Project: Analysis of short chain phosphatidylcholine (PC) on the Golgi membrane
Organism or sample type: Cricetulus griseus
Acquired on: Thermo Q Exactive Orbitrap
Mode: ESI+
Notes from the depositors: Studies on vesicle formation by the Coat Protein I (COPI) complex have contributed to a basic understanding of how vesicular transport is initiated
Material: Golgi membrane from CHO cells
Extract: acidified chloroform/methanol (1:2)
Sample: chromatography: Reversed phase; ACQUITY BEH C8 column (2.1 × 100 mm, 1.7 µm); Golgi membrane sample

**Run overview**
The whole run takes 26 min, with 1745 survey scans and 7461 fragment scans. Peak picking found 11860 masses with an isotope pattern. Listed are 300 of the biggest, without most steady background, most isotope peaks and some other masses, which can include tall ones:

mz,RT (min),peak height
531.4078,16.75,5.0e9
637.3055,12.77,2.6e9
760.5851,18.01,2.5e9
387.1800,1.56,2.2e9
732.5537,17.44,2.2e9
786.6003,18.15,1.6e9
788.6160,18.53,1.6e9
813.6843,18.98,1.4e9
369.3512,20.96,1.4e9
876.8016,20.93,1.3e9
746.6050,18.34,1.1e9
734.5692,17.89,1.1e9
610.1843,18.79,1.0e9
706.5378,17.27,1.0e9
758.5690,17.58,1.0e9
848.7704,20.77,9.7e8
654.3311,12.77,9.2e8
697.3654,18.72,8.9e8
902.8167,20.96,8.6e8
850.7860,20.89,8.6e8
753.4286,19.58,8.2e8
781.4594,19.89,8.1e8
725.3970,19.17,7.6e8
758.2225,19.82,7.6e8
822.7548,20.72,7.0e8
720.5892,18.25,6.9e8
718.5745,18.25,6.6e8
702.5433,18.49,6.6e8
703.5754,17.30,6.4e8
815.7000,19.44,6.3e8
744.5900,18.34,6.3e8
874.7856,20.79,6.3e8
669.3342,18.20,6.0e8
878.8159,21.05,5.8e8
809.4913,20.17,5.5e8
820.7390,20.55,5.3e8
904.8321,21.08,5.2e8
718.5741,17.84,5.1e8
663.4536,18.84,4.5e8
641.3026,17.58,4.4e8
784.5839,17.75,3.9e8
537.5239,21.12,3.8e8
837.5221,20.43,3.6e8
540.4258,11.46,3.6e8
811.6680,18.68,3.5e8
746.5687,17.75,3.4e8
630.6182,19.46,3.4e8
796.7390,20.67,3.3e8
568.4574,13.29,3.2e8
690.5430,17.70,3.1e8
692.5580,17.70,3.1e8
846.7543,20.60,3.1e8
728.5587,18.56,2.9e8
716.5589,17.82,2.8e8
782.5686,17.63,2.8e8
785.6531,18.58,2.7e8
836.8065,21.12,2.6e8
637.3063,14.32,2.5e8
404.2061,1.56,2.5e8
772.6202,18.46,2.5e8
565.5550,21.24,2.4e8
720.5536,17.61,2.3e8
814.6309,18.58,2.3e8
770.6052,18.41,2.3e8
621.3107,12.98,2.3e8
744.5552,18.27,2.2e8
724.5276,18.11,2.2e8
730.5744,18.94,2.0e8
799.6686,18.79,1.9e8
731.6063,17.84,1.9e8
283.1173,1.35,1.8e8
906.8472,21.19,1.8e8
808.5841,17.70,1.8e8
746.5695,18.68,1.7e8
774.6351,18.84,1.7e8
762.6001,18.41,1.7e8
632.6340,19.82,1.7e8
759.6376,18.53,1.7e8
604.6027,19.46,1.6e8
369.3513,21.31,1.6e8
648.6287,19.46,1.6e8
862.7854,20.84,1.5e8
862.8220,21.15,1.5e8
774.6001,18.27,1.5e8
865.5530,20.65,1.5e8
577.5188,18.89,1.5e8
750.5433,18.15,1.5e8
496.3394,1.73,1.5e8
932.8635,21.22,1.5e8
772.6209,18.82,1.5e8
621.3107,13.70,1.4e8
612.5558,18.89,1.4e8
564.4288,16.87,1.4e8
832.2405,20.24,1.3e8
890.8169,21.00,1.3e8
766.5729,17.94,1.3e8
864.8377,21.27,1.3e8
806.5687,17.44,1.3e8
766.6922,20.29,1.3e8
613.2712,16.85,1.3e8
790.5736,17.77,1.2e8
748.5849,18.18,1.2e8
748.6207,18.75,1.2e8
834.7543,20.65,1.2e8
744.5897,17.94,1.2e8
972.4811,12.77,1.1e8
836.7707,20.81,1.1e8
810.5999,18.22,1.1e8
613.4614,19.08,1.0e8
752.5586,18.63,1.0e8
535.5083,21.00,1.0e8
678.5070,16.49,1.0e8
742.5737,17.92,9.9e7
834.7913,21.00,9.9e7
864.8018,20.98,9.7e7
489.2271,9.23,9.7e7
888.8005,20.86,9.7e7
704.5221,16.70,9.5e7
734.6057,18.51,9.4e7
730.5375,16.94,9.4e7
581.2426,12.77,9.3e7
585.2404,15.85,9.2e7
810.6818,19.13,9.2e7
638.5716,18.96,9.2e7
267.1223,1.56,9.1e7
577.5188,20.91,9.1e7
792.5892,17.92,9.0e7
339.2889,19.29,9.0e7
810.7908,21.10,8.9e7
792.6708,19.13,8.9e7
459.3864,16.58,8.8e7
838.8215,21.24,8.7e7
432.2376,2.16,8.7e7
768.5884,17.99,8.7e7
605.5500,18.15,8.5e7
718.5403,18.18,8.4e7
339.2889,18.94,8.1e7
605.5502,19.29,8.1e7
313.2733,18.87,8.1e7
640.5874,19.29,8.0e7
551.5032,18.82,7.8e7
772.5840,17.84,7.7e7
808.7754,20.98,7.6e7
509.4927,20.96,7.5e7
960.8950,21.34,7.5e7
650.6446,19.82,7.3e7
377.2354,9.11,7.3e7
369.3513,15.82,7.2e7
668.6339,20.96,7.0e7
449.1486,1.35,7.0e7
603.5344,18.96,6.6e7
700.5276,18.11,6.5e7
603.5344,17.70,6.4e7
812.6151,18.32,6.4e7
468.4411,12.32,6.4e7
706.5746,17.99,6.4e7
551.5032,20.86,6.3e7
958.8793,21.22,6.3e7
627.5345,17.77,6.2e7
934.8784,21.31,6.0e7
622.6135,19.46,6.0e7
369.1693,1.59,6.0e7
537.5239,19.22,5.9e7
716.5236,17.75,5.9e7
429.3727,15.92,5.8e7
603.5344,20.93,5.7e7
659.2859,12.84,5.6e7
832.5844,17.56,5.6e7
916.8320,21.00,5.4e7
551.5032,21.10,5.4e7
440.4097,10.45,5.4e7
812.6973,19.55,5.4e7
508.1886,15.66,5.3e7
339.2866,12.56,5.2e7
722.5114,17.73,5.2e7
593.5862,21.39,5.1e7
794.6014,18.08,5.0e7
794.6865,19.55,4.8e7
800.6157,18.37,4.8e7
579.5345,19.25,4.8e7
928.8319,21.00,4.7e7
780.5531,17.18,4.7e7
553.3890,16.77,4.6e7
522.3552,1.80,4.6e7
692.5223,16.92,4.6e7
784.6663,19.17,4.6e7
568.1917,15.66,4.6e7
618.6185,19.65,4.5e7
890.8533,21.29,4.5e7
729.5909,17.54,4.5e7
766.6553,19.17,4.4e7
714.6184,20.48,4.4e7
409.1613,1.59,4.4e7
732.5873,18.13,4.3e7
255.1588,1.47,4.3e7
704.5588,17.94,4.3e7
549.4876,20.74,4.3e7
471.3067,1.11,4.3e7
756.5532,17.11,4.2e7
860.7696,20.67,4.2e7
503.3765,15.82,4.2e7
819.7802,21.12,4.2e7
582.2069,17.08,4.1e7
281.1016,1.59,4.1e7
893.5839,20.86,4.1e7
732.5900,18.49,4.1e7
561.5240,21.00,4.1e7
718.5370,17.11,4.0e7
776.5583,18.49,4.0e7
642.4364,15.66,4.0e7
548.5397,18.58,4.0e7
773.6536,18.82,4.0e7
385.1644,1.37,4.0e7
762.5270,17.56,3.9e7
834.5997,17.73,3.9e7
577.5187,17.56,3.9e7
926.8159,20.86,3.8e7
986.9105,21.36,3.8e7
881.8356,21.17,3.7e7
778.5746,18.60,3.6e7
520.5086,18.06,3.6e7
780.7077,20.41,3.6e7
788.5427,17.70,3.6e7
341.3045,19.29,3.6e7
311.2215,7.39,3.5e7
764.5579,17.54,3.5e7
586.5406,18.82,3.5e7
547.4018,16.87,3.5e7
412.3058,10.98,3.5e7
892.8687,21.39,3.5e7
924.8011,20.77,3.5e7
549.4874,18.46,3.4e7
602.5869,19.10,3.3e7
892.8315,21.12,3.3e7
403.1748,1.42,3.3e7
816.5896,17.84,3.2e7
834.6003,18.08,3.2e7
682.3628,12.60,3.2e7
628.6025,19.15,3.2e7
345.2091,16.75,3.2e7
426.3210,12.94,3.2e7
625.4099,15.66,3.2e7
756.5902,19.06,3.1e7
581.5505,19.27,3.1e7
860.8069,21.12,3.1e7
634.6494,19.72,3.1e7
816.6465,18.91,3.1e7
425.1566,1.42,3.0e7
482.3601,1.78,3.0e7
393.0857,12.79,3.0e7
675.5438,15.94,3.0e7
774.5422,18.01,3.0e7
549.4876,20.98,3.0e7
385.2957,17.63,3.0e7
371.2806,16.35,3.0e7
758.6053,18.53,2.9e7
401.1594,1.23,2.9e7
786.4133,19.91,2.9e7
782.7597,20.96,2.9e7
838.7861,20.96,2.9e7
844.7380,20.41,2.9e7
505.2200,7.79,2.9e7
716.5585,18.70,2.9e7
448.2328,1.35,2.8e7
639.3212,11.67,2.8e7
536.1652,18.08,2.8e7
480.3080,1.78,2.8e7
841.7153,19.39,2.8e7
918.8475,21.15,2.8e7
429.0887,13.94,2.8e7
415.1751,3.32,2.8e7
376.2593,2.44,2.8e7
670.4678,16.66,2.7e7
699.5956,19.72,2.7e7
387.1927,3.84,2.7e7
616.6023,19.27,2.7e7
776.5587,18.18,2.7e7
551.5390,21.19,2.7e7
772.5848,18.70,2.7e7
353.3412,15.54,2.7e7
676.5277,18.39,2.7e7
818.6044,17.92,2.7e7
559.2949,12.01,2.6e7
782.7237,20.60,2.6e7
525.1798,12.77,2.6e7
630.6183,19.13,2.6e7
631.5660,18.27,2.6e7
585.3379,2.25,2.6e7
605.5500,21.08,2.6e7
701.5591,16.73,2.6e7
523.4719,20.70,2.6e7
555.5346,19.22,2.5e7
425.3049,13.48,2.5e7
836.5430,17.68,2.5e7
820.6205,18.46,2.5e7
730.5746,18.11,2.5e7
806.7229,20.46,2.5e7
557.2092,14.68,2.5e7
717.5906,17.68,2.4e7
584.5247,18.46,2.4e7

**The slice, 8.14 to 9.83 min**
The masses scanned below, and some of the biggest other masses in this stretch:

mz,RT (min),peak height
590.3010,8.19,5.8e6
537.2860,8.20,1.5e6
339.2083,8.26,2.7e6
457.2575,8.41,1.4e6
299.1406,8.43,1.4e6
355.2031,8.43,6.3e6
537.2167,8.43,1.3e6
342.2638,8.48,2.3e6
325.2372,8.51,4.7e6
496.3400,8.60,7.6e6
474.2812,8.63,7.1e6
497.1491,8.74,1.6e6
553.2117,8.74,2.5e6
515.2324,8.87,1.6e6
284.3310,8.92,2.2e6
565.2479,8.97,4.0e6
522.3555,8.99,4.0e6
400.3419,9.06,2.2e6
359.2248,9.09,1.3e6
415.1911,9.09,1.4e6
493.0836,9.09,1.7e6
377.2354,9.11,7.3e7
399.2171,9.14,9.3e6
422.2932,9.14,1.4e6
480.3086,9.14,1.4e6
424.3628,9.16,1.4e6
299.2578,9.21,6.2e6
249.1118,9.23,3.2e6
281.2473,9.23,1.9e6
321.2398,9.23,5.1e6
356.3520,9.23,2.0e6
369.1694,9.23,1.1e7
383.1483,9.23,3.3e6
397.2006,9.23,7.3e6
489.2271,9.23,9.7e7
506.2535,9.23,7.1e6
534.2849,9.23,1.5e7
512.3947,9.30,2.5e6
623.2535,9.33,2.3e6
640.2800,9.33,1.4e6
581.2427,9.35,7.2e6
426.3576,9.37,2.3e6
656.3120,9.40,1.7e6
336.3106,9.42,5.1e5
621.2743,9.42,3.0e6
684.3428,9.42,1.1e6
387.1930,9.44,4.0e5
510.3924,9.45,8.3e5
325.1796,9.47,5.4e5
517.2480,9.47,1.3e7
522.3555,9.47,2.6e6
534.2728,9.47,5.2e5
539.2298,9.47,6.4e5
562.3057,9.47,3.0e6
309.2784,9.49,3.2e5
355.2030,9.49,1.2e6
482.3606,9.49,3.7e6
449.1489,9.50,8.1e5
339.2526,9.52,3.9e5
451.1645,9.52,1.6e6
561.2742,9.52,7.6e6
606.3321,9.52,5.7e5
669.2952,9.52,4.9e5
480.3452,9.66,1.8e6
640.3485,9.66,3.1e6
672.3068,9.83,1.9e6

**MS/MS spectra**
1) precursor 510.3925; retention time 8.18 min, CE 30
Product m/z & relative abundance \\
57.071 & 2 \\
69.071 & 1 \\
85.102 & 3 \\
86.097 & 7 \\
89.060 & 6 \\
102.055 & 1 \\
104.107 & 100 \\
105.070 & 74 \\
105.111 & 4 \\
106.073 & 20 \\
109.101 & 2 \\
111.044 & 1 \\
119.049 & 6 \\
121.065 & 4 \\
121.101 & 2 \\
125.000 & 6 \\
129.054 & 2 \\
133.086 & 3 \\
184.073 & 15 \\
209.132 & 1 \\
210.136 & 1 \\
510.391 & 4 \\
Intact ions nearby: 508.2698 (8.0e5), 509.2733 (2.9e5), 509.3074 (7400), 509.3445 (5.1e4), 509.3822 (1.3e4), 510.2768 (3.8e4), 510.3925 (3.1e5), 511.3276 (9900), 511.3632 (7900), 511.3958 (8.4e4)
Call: Likely formula C26H56NO6P ([M+H]+, ion C26H57NO6P+).
Fragment ions:
- 86.097 C5H12N+
- 104.107 C5H14NO+
- 105.070 C8H9+
- 119.049 C8H7O+
- 125.000 C2H6O4P+
- 184.073 C5H15NO4P+
- 510.391 C26H57NO6P+ (precursor)

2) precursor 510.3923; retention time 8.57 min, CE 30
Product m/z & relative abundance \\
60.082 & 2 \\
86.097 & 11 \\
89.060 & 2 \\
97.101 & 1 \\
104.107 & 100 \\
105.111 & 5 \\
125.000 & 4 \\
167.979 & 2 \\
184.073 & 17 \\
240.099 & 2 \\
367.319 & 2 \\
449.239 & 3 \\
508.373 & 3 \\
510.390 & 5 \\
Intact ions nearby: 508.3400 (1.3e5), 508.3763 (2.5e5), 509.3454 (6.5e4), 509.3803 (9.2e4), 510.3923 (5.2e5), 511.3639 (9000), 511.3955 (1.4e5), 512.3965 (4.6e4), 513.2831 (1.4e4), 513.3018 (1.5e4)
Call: C26H56NO6P, seen as [M+H]+: LPC O-18:0.
Fragment ions:
- 60.082 C3H10N+
- 86.097 C5H12N+
- 104.107 C5H14NO+
- 125.000 C2H6O4P+
- 184.073 C5H15NO4P+
- 510.390 C26H57NO6P+ (precursor)

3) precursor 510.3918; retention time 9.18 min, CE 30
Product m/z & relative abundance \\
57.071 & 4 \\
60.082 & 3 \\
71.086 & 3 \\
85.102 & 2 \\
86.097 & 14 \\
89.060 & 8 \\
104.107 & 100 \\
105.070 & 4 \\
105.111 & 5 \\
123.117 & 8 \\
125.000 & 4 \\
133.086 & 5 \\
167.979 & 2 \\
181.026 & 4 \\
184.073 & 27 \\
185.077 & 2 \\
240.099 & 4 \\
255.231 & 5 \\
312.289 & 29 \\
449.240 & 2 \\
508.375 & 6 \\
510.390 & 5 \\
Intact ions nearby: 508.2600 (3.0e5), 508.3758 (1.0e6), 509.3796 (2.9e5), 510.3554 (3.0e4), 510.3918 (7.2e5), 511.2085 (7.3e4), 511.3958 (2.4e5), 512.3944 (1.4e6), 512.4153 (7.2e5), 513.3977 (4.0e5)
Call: Likely formula C26H56NO6P ([M+H]+, ion C26H57NO6P+).
Fragment ions:
- 86.097 C5H12N+
- 104.107 C5H14NO+
- 105.070 C8H9+
- 125.000 C2H6O4P+
- 181.026 C5H10O5P+
- 184.073 C5H15NO4P+
- 510.390 C26H57NO6P+ (precursor)

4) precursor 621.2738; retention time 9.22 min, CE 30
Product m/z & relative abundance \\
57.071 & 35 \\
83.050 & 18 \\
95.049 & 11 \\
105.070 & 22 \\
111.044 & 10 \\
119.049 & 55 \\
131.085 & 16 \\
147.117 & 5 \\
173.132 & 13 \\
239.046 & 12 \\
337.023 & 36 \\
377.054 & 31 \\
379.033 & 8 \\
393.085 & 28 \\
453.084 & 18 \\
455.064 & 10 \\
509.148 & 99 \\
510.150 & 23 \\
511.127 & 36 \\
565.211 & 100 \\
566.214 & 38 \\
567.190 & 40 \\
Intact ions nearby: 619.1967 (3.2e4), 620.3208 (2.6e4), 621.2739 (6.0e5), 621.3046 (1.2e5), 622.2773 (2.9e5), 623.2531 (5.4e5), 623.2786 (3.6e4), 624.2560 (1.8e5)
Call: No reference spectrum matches. No confident formula. By mass alone: 173.132 C13H17+, 131.085 C10H11+, 111.044 C6H7O2+, 105.070 C8H9+, 95.049 C6H7O+, 83.050 C5H7O+.

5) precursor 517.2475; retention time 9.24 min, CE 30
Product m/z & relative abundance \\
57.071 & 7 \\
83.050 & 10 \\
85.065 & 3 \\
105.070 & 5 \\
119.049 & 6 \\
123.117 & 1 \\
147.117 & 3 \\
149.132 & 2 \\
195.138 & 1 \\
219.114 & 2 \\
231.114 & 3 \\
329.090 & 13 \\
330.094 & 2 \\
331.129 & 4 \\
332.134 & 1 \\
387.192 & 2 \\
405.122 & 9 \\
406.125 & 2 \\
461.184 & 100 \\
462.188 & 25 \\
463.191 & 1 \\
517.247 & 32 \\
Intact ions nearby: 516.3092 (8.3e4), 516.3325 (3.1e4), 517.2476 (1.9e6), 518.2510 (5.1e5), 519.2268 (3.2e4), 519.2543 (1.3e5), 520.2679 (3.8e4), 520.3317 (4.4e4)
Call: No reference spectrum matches. No confident formula. By mass alone: 105.070 C8H9+, 83.050 C5H7O+.

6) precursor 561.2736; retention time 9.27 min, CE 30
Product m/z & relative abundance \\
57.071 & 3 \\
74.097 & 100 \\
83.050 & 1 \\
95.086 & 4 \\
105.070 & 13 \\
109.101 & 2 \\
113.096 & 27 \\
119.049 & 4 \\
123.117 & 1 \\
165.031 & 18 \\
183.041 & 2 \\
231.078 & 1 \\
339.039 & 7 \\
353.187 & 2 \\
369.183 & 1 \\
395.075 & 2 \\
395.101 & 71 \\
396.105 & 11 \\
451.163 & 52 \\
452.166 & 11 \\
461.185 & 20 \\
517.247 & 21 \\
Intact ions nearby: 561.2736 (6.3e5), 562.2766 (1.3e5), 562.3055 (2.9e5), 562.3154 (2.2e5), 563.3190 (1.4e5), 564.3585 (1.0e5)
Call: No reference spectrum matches. No confident formula. By mass alone: 113.096 C7H13O+, 105.070 C8H9+, 74.097 C4H12N+.

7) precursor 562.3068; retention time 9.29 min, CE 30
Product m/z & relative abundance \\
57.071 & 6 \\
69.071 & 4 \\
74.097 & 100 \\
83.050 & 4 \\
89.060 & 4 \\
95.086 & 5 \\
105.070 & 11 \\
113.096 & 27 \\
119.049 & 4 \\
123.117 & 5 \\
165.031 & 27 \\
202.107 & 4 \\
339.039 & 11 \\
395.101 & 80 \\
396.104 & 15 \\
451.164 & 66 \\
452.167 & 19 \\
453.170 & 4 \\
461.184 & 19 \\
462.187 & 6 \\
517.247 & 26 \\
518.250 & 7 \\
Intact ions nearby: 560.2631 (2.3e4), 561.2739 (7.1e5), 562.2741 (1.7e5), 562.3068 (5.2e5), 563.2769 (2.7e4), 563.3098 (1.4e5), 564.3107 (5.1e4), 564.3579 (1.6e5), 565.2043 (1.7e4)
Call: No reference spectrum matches. No confident formula. By mass alone: 113.096 C7H13O+, 105.070 C8H9+, 95.086 C7H11+, 74.097 C4H12N+.

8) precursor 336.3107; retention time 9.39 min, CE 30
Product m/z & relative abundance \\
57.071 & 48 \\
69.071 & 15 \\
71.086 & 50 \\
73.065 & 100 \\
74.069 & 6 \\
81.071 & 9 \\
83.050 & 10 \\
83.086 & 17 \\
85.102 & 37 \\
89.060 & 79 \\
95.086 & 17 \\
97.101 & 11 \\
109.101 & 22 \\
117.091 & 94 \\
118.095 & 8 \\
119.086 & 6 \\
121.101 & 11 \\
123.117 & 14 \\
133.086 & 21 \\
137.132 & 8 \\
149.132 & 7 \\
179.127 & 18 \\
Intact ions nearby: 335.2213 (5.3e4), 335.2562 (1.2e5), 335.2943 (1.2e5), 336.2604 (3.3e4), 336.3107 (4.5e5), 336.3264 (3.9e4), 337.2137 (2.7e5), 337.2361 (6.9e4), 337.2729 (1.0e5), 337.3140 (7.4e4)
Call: [M+NH4]+ of C18H38O4; a weak lead is Triethylene Glycol Monododecyl Ether, CCCCCCCCCCCCOCCOCCOCCO or something close to it. The call may need more than this one scan.
Chance of each structure for C18H38O4 [M+NH4]+:
- Triethylene Glycol Monododecyl Ether, CCCCCCCCCCCCOCCOCCOCCO 0.32
- not listed 0.68
Fragment ions:
- 57.071 C4H9+
- 69.071 C5H9+
- 71.086 C5H11+
- 73.065 C4H9O+
- 81.071 C6H9+
- 83.050 C5H7O+
- 83.086 C6H11+
- 85.102 C6H13+
- 95.086 C7H11+
- 97.101 C7H13+
- 109.101 C8H13+
- 117.091 C6H13O2+
- 119.086 C9H11+
- 121.101 C9H13+
- 137.132 C10H17+
- 149.132 C11H17+
- 179.127 C8H19O4+

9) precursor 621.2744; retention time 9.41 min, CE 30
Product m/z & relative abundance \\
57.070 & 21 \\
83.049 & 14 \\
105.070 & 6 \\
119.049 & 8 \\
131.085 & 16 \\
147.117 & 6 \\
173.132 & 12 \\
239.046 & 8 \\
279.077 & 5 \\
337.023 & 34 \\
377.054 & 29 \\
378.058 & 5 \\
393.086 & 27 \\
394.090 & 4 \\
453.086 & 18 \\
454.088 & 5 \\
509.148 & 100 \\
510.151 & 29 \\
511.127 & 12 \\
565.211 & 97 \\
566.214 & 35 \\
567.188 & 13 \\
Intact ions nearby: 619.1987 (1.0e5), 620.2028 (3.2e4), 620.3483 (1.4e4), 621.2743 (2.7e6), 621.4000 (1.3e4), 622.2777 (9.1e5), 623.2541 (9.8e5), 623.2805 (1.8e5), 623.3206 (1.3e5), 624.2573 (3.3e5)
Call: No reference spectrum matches. No confident formula. By mass alone: 173.132 C13H17+, 147.117 C11H15+, 131.085 C10H11+, 105.070 C8H9+, 83.049 C5H7O+, 57.070 C4H9+.

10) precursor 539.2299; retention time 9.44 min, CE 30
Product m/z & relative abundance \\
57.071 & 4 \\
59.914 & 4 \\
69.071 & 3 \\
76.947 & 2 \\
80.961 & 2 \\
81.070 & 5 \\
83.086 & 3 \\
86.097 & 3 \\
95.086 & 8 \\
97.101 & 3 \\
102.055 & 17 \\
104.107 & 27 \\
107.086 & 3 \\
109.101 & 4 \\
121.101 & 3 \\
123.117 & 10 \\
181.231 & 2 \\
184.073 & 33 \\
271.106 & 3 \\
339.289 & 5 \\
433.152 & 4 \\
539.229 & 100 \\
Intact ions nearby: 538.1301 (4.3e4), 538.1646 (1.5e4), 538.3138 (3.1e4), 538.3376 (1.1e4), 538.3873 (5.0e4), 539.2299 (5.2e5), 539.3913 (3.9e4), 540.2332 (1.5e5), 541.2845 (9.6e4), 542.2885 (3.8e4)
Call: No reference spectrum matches. No confident formula. By mass alone: 121.101 C9H13+, 109.101 C8H13+, 107.086 C8H11+, 104.107 C5H14NO+, 102.055 C4H8NO2+, 97.101 C7H13+, 95.086 C7H11+, 86.097 C5H12N+, 83.086 C6H11+, 81.070 C6H9+, 69.071 C5H9+, 57.071 C4H9+. Commonly read as 104.107 (choline), though other structures fit.

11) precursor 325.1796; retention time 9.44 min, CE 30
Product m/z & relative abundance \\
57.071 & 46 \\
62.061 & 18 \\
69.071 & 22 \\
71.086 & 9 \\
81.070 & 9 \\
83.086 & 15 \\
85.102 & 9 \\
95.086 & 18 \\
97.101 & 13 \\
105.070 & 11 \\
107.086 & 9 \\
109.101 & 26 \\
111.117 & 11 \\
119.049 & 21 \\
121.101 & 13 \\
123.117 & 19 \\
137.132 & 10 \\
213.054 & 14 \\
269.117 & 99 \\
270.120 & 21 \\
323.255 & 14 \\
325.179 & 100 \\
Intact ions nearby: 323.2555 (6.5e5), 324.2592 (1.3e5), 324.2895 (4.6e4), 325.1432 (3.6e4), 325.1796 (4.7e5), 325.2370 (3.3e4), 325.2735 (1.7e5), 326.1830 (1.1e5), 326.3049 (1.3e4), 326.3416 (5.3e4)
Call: Tentative composition C21H25O3+.
Fragment ions:
- 57.071 C4H9+
- 69.071 C5H9+
- 71.086 C5H11+
- 81.070 C6H9+
- 83.086 C6H11+
- 85.102 C6H13+
- 95.086 C7H11+
- 97.101 C7H13+
- 105.070 C8H9+
- 107.086 C8H11+
- 109.101 C8H13+
- 111.117 C8H15+
- 119.049 C8H7O+
- 121.101 C9H13+
- 137.132 C10H17+
- 325.179 C21H25O3+ (precursor)

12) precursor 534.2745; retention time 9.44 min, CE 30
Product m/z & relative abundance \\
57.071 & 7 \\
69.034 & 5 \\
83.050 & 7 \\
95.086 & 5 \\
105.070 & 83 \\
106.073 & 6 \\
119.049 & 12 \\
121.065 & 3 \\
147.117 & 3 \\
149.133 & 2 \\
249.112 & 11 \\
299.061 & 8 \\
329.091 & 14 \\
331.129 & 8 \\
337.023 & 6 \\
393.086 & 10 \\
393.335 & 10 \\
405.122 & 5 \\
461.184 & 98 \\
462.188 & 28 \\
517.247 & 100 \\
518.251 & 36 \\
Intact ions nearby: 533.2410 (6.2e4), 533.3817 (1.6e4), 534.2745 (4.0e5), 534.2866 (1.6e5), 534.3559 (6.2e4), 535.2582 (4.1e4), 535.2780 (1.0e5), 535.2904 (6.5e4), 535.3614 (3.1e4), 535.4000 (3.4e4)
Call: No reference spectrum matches. No confident formula. By mass alone: 105.070 C8H9+, 83.050 C5H7O+.

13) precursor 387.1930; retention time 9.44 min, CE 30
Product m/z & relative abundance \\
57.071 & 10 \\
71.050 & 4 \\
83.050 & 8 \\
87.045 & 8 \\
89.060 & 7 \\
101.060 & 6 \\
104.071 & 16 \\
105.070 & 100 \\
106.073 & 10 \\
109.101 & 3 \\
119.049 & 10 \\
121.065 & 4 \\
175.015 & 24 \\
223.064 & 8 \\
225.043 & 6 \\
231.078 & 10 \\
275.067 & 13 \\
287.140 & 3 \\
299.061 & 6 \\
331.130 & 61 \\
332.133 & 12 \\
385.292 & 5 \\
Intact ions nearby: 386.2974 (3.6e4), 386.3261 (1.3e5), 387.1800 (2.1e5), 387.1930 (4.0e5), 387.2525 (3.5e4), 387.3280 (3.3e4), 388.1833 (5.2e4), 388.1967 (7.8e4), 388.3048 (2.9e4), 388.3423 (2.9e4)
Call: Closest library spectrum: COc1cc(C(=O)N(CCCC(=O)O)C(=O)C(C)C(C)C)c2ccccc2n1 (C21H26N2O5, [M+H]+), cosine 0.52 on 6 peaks; too weak to name it. No confident formula. By mass alone: 105.070 C8H9+, 104.071 C4H10NO2+, 101.060 C5H9O2+, 89.060 C4H9O2+, 87.045 C4H7O2+, 83.050 C5H7O+.

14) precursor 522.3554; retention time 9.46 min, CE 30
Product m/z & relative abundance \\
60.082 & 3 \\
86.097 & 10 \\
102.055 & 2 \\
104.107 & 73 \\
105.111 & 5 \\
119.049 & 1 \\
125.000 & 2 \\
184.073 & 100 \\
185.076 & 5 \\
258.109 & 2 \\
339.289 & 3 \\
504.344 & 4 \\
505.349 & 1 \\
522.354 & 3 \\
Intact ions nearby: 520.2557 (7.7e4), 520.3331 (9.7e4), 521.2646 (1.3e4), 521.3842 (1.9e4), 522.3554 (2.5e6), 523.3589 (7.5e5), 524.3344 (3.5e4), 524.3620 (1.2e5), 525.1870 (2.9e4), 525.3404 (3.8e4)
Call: lysophosphatidylcholine; LPC 18:1; C26H52NO7P; [M+H]+.
Fragment ions:
- 86.097 C5H12N+
- 104.107 C5H14NO+
- 184.073 C5H15NO4P+
- 522.354 C26H53NO7P+ (precursor)

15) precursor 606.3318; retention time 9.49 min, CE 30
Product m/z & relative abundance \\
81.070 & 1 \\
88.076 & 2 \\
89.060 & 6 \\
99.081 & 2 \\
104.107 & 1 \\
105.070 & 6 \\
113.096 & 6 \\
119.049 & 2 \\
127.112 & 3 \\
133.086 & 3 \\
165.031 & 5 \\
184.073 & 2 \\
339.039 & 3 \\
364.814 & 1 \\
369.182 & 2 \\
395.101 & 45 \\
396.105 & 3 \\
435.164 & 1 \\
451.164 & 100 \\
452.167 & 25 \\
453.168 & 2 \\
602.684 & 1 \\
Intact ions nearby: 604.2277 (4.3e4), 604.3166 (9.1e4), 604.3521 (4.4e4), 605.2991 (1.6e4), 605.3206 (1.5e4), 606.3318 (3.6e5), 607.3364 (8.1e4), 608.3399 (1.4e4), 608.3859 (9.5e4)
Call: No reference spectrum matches. No confident formula. By mass alone: 113.096 C7H13O+, 105.070 C8H9+, 89.060 C4H9O2+.

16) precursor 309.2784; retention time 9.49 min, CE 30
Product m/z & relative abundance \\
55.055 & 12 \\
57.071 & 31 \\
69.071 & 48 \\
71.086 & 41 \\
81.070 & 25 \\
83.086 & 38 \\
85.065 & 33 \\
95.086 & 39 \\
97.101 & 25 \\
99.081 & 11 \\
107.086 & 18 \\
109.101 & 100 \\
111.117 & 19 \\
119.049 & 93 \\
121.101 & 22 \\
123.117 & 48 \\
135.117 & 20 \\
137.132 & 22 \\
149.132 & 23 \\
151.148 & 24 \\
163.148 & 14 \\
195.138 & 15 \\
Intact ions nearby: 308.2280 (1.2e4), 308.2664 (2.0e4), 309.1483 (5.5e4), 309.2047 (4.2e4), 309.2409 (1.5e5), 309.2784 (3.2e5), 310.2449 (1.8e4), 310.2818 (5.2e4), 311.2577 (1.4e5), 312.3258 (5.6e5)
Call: Ion formula C20H37O2+; adduct and structure open.
Fragment ions:
- 55.055 C4H7+
- 57.071 C4H9+
- 69.071 C5H9+
- 71.086 C5H11+
- 81.070 C6H9+
- 83.086 C6H11+
- 85.065 C5H9O+
- 95.086 C7H11+
- 97.101 C7H13+
- 99.081 C6H11O+
- 107.086 C8H11+
- 109.101 C8H13+
- 111.117 C8H15+
- 121.101 C9H13+
- 135.117 C10H15+
- 137.132 C10H17+
- 149.132 C11H17+
- 151.148 C11H19+
- 163.148 C12H19+
- 195.138 C12H19O2+

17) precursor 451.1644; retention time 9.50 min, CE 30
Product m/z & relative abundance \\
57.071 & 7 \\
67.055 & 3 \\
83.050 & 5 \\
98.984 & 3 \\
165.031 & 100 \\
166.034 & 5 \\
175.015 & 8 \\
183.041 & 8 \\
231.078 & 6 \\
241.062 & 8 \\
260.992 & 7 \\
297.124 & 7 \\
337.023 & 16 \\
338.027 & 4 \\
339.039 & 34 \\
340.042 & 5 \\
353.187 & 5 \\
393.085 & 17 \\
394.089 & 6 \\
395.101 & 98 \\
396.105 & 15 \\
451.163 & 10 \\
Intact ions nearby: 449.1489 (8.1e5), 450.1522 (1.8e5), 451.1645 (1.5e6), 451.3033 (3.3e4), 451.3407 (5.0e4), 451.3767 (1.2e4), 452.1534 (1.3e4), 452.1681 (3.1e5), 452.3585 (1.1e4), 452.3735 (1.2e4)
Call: Tentative composition C19H33O8P2+.
Fragment ions:
- 57.071 C4H9+
- 83.050 C5H7O+
- 165.031 C5H10O4P+
- 175.015 C6H8O4P+
- 183.041 C5H12O5P+
- 231.078 C10H16O4P+
- 260.992 C5H11O8P2+
- 339.039 C11H17O8P2+
- 395.101 C15H25O8P2+ (loss of C4H8)
- 451.163 C19H33O8P2+ (precursor)

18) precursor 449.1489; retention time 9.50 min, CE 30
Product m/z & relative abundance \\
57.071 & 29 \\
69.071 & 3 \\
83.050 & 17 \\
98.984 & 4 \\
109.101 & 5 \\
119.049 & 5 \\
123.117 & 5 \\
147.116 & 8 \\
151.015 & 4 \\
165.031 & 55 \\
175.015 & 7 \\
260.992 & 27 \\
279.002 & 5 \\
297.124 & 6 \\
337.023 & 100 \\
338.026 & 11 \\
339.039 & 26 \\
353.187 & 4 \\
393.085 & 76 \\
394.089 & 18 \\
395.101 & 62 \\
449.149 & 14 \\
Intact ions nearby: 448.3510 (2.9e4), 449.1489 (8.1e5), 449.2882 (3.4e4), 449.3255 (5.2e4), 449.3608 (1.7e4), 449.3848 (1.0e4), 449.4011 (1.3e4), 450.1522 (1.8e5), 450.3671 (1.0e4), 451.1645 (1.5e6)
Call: Tentative composition C19H31O8P2+. A better scan would help confirm this.

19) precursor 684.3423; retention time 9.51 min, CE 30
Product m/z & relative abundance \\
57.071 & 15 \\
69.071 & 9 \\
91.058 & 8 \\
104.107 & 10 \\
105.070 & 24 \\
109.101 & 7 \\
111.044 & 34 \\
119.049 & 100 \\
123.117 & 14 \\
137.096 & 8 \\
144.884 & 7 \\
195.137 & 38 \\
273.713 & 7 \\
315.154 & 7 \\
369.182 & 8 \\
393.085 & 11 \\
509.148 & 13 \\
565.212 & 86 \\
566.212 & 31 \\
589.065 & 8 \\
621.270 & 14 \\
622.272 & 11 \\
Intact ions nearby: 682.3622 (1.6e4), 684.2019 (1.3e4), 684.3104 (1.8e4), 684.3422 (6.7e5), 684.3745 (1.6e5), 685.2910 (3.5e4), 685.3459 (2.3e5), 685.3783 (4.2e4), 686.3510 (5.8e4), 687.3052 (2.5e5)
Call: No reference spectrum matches. No confident formula. By mass alone: 111.044 C6H7O2+, 109.101 C8H13+, 105.070 C8H9+, 104.107 C5H14NO+, 69.071 C5H9+.

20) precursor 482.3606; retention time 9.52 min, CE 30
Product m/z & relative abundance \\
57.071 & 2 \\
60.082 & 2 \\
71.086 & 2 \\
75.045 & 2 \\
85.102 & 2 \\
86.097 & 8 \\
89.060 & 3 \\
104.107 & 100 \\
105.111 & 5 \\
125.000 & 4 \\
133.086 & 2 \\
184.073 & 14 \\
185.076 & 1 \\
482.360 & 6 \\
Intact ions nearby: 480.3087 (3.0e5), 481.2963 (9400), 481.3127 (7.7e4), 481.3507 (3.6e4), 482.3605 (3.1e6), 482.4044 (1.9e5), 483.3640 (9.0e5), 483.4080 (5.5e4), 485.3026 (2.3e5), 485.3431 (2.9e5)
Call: LPC O-16:0, C24H52NO6P, [M+H]+ (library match).
Fragment ions:
- 57.071 C4H9+
- 60.082 C3H10N+
- 71.086 C5H11+
- 75.045 C3H7O2+
- 85.102 C6H13+
- 86.097 C5H12N+
- 104.107 C5H14NO+
- 125.000 C2H6O4P+
- 184.073 C5H15NO4P+
- 482.360 C24H53NO6P+ (precursor)

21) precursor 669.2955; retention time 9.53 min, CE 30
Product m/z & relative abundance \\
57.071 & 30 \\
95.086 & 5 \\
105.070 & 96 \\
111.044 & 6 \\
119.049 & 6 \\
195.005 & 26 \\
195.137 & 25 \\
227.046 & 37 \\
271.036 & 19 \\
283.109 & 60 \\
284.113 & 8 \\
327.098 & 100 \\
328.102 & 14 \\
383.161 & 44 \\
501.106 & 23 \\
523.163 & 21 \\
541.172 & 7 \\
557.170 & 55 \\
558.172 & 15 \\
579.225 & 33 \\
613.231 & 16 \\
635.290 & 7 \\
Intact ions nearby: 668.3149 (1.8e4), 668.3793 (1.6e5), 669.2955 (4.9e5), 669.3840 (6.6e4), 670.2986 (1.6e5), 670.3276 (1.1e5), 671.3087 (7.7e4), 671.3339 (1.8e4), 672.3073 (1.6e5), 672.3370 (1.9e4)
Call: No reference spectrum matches. No confident formula. By mass alone: 111.044 C6H7O2+, 105.070 C8H9+, 95.086 C7H11+.

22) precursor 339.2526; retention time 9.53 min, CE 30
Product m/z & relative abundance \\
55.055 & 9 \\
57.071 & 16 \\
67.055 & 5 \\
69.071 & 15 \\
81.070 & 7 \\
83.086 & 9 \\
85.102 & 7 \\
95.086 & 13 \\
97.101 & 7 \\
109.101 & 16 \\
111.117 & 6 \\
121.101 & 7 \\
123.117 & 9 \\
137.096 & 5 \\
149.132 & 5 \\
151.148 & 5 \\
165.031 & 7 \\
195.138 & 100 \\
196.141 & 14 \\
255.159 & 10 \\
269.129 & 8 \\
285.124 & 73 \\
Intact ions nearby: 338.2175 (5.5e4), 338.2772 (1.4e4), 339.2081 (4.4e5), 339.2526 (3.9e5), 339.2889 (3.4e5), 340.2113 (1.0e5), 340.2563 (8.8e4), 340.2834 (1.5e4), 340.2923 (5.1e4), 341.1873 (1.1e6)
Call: Likely formula C20H34O4 ([M+H]+, ion C20H35O4+). The spectrum may be mixed.
Fragment ions:
- 55.055 C4H7+
- 57.071 C4H9+
- 67.055 C5H7+
- 69.071 C5H9+
- 81.070 C6H9+
- 83.086 C6H11+
- 85.102 C6H13+
- 95.086 C7H11+
- 97.101 C7H13+
- 109.101 C8H13+
- 111.117 C8H15+
- 121.101 C9H13+
- 137.096 C9H13O+
- 149.132 C11H17+
- 151.148 C11H19+
- 195.138 C12H19O2+
- 255.159 C14H23O4+ (loss of C6H12)

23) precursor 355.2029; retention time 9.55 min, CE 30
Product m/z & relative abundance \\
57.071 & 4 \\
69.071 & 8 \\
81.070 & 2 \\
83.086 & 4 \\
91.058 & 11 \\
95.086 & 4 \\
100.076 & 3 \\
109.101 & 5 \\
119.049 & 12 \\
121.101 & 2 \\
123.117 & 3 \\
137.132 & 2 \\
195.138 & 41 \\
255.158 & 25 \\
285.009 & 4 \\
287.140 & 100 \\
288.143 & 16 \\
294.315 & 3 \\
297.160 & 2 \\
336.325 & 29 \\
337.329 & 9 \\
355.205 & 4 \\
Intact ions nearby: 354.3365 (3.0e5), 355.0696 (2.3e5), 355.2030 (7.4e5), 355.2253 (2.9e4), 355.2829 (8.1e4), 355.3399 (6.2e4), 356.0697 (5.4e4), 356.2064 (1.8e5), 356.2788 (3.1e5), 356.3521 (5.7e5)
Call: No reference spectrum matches. No confident formula. Precursor loses C5H8 to 287.140. By mass alone: 69.071 C5H9+.

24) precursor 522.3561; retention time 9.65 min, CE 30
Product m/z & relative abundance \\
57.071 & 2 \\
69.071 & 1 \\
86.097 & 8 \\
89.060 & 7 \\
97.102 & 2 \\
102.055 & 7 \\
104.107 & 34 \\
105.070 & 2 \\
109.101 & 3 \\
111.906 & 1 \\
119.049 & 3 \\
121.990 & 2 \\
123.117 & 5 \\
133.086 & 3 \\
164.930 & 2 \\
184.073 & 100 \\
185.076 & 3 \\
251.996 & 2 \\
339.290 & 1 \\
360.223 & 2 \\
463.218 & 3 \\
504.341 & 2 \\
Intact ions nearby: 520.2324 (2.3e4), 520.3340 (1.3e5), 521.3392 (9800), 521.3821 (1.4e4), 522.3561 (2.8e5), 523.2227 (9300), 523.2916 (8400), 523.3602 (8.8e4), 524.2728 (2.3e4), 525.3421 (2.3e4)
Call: Lipid: LPC 18:1 (C26H52NO7P, [M+H]+).
Fragment ions:
- 86.097 C5H12N+
- 102.055 C4H8NO2+
- 104.107 C5H14NO+
- 184.073 C5H15NO4P+

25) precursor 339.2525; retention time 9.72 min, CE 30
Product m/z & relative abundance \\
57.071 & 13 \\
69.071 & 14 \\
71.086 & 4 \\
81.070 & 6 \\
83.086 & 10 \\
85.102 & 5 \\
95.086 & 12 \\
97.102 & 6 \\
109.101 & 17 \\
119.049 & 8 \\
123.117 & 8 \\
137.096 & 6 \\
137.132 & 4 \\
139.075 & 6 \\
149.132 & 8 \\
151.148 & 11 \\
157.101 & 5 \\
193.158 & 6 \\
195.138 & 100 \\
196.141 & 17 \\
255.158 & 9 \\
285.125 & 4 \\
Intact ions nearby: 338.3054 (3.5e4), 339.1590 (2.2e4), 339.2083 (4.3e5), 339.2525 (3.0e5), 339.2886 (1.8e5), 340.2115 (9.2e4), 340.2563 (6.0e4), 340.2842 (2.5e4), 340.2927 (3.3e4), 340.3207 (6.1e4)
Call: Likely formula C20H34O4 ([M+H]+, ion C20H35O4+). The spectrum may be mixed.
Fragment ions:
- 57.071 C4H9+
- 69.071 C5H9+
- 71.086 C5H11+
- 81.070 C6H9+
- 83.086 C6H11+
- 85.102 C6H13+
- 95.086 C7H11+
- 97.102 C7H13+
- 109.101 C8H13+
- 119.049 C8H7O+
- 137.096 C9H13O+
- 137.132 C10H17+
- 139.075 C8H11O2+
- 149.132 C11H17+
- 151.148 C11H19+
- 157.101 C12H13+
- 193.158 C13H21O+
- 195.138 C12H19O2+

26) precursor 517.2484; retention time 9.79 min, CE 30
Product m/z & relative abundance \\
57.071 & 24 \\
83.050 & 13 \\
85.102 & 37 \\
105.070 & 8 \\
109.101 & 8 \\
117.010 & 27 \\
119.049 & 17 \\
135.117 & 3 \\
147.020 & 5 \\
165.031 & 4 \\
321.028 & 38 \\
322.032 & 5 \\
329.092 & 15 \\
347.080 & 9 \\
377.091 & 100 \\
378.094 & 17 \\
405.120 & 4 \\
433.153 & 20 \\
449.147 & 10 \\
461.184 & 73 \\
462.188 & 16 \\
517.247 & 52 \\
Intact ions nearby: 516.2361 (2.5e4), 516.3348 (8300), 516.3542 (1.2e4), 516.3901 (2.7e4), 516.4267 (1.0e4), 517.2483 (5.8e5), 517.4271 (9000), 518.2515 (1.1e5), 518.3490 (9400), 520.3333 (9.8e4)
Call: Tentative composition C30H39NaO4P+.
Chance of each structure for C30H39O4P [M+Na]+:
- tris(4-tert-butylphenyl) phosphate, CC(C)(C)c1ccc(OP(=O)(Oc2ccc(C(C)(C)C)cc2)Oc2ccc(C(C)(C)C)cc2)cc1 0.38
- Tris(tert-butylphenyl) phosphate, CC(C)(C)c1ccccc1OP(=O)(Oc1ccccc1C(C)(C)C)Oc1ccccc1C(C)(C)C 0.06
- not listed 0.56
Fragment ions:
- 57.071 C4H9+
- 83.050 C5H7O+
- 85.102 C6H13+
- 105.070 C8H9+
- 109.101 C8H13+
- 119.049 C8H7O+
- 321.028 C16H11NaO4P+
- 329.092 C16H19NaO4P+
- 347.080 C19H17NaO3P+
- 377.091 C20H19NaO4P+
- 433.153 C24H27NaO4P+ (loss of C6H12)
- 517.247 C30H39NaO4P+ (precursor)

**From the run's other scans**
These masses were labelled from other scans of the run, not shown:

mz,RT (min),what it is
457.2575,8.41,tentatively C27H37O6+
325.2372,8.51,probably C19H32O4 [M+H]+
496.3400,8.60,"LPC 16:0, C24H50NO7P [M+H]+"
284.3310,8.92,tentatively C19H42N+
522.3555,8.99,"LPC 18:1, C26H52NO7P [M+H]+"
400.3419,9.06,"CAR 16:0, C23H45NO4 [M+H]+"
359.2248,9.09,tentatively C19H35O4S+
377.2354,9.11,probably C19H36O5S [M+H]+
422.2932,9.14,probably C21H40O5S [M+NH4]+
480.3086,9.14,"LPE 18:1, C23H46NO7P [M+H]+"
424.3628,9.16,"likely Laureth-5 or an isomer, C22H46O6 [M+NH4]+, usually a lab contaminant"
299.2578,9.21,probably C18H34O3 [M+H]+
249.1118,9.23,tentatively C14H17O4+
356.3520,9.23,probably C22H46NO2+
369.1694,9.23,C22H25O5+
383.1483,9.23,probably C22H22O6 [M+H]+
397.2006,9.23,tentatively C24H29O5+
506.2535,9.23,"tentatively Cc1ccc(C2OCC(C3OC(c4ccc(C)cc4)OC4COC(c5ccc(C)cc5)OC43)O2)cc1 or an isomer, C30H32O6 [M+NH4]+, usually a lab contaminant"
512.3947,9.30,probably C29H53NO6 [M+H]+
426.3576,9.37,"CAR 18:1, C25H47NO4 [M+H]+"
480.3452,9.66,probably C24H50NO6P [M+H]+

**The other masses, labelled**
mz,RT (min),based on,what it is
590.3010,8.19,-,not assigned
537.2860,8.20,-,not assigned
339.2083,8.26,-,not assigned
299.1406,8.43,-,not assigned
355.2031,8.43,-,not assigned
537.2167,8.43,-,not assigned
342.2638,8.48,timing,probably [M+NH4]+ of the molecule that gives 325.2372 (C19H32O4)
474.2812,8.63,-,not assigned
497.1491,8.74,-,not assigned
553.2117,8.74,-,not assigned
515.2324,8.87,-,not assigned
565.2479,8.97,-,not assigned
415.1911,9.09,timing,probably [M+K]+ of the molecule that gives 377.2354 (C19H36O5S)
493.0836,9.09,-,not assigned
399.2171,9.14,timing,probably [M+Na]+ of the molecule that gives 377.2354 (C19H36O5S)
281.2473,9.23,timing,probably [M+H-H2O]+ of the molecule that gives 299.2578 (C18H34O3)
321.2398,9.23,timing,probably [M+Na]+ of the molecule that gives 299.2578 (C18H34O3)
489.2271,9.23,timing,"probably [M+H]+ of the molecule that gives 506.2535 (C30H32O6), usually a lab contaminant"
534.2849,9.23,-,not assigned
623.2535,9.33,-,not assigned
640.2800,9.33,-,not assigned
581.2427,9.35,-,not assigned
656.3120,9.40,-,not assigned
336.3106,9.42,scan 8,"tentatively Triethylene Glycol Monododecyl Ether or an isomer, C18H38O4 [M+NH4]+, usually a lab contaminant"
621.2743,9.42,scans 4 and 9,not assigned
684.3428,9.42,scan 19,not assigned
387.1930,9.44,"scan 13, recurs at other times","not assigned (perhaps background, or a peak's tail)"
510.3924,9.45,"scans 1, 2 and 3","putatively LPC O-18:0, C26H56NO6P [M+H]+"
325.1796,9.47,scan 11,tentatively C21H25O3+
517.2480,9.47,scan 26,tentatively C30H39NaO4P+
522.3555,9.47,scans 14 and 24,"LPC 18:1, C26H52NO7P [M+H]+"
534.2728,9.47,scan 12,not assigned
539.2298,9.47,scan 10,not assigned
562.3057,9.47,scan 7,not assigned
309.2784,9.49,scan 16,C20H37O2+
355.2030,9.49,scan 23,not assigned
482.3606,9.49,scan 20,"putatively LPC O-16:0, C24H52NO6P [M+H]+"
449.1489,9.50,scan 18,tentatively C19H31O8P2+
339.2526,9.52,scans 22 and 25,probably C20H34O4 [M+H]+ (the spectrum may be mixed)
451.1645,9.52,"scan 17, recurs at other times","tentatively C19H33O8P2+ (perhaps background, or a peak's tail)"
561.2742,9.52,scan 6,not assigned
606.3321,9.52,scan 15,not assigned
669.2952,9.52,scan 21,not assigned
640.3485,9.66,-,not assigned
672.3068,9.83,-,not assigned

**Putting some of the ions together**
- At 8.51 min, 2 masses probably come from one molecule, C19H32O4: 325.2372 [M+H]+ and 342.2638 [M+NH4]+.
- At 9.11 min, 3 masses probably come from one molecule, C19H36O5S: 377.2354 [M+H]+, 399.2171 [M+Na]+ and 415.1911 [M+K]+.
- At 9.21 min, 3 masses probably come from one molecule, C18H34O3: 299.2578 [M+H]+, 321.2398 [M+Na]+ and 281.2473 [M+H-H2O]+.
- At 9.23 min, 2 masses probably come from one molecule, tentatively Cc1ccc(C2OCC(C3OC(c4ccc(C)cc4)OC4COC(c5ccc(C)cc5)OC43)O2)cc1 or an isomer (C30H32O6), usually a lab contaminant: 506.2535 [M+NH4]+ and 489.2271 [M+H]+.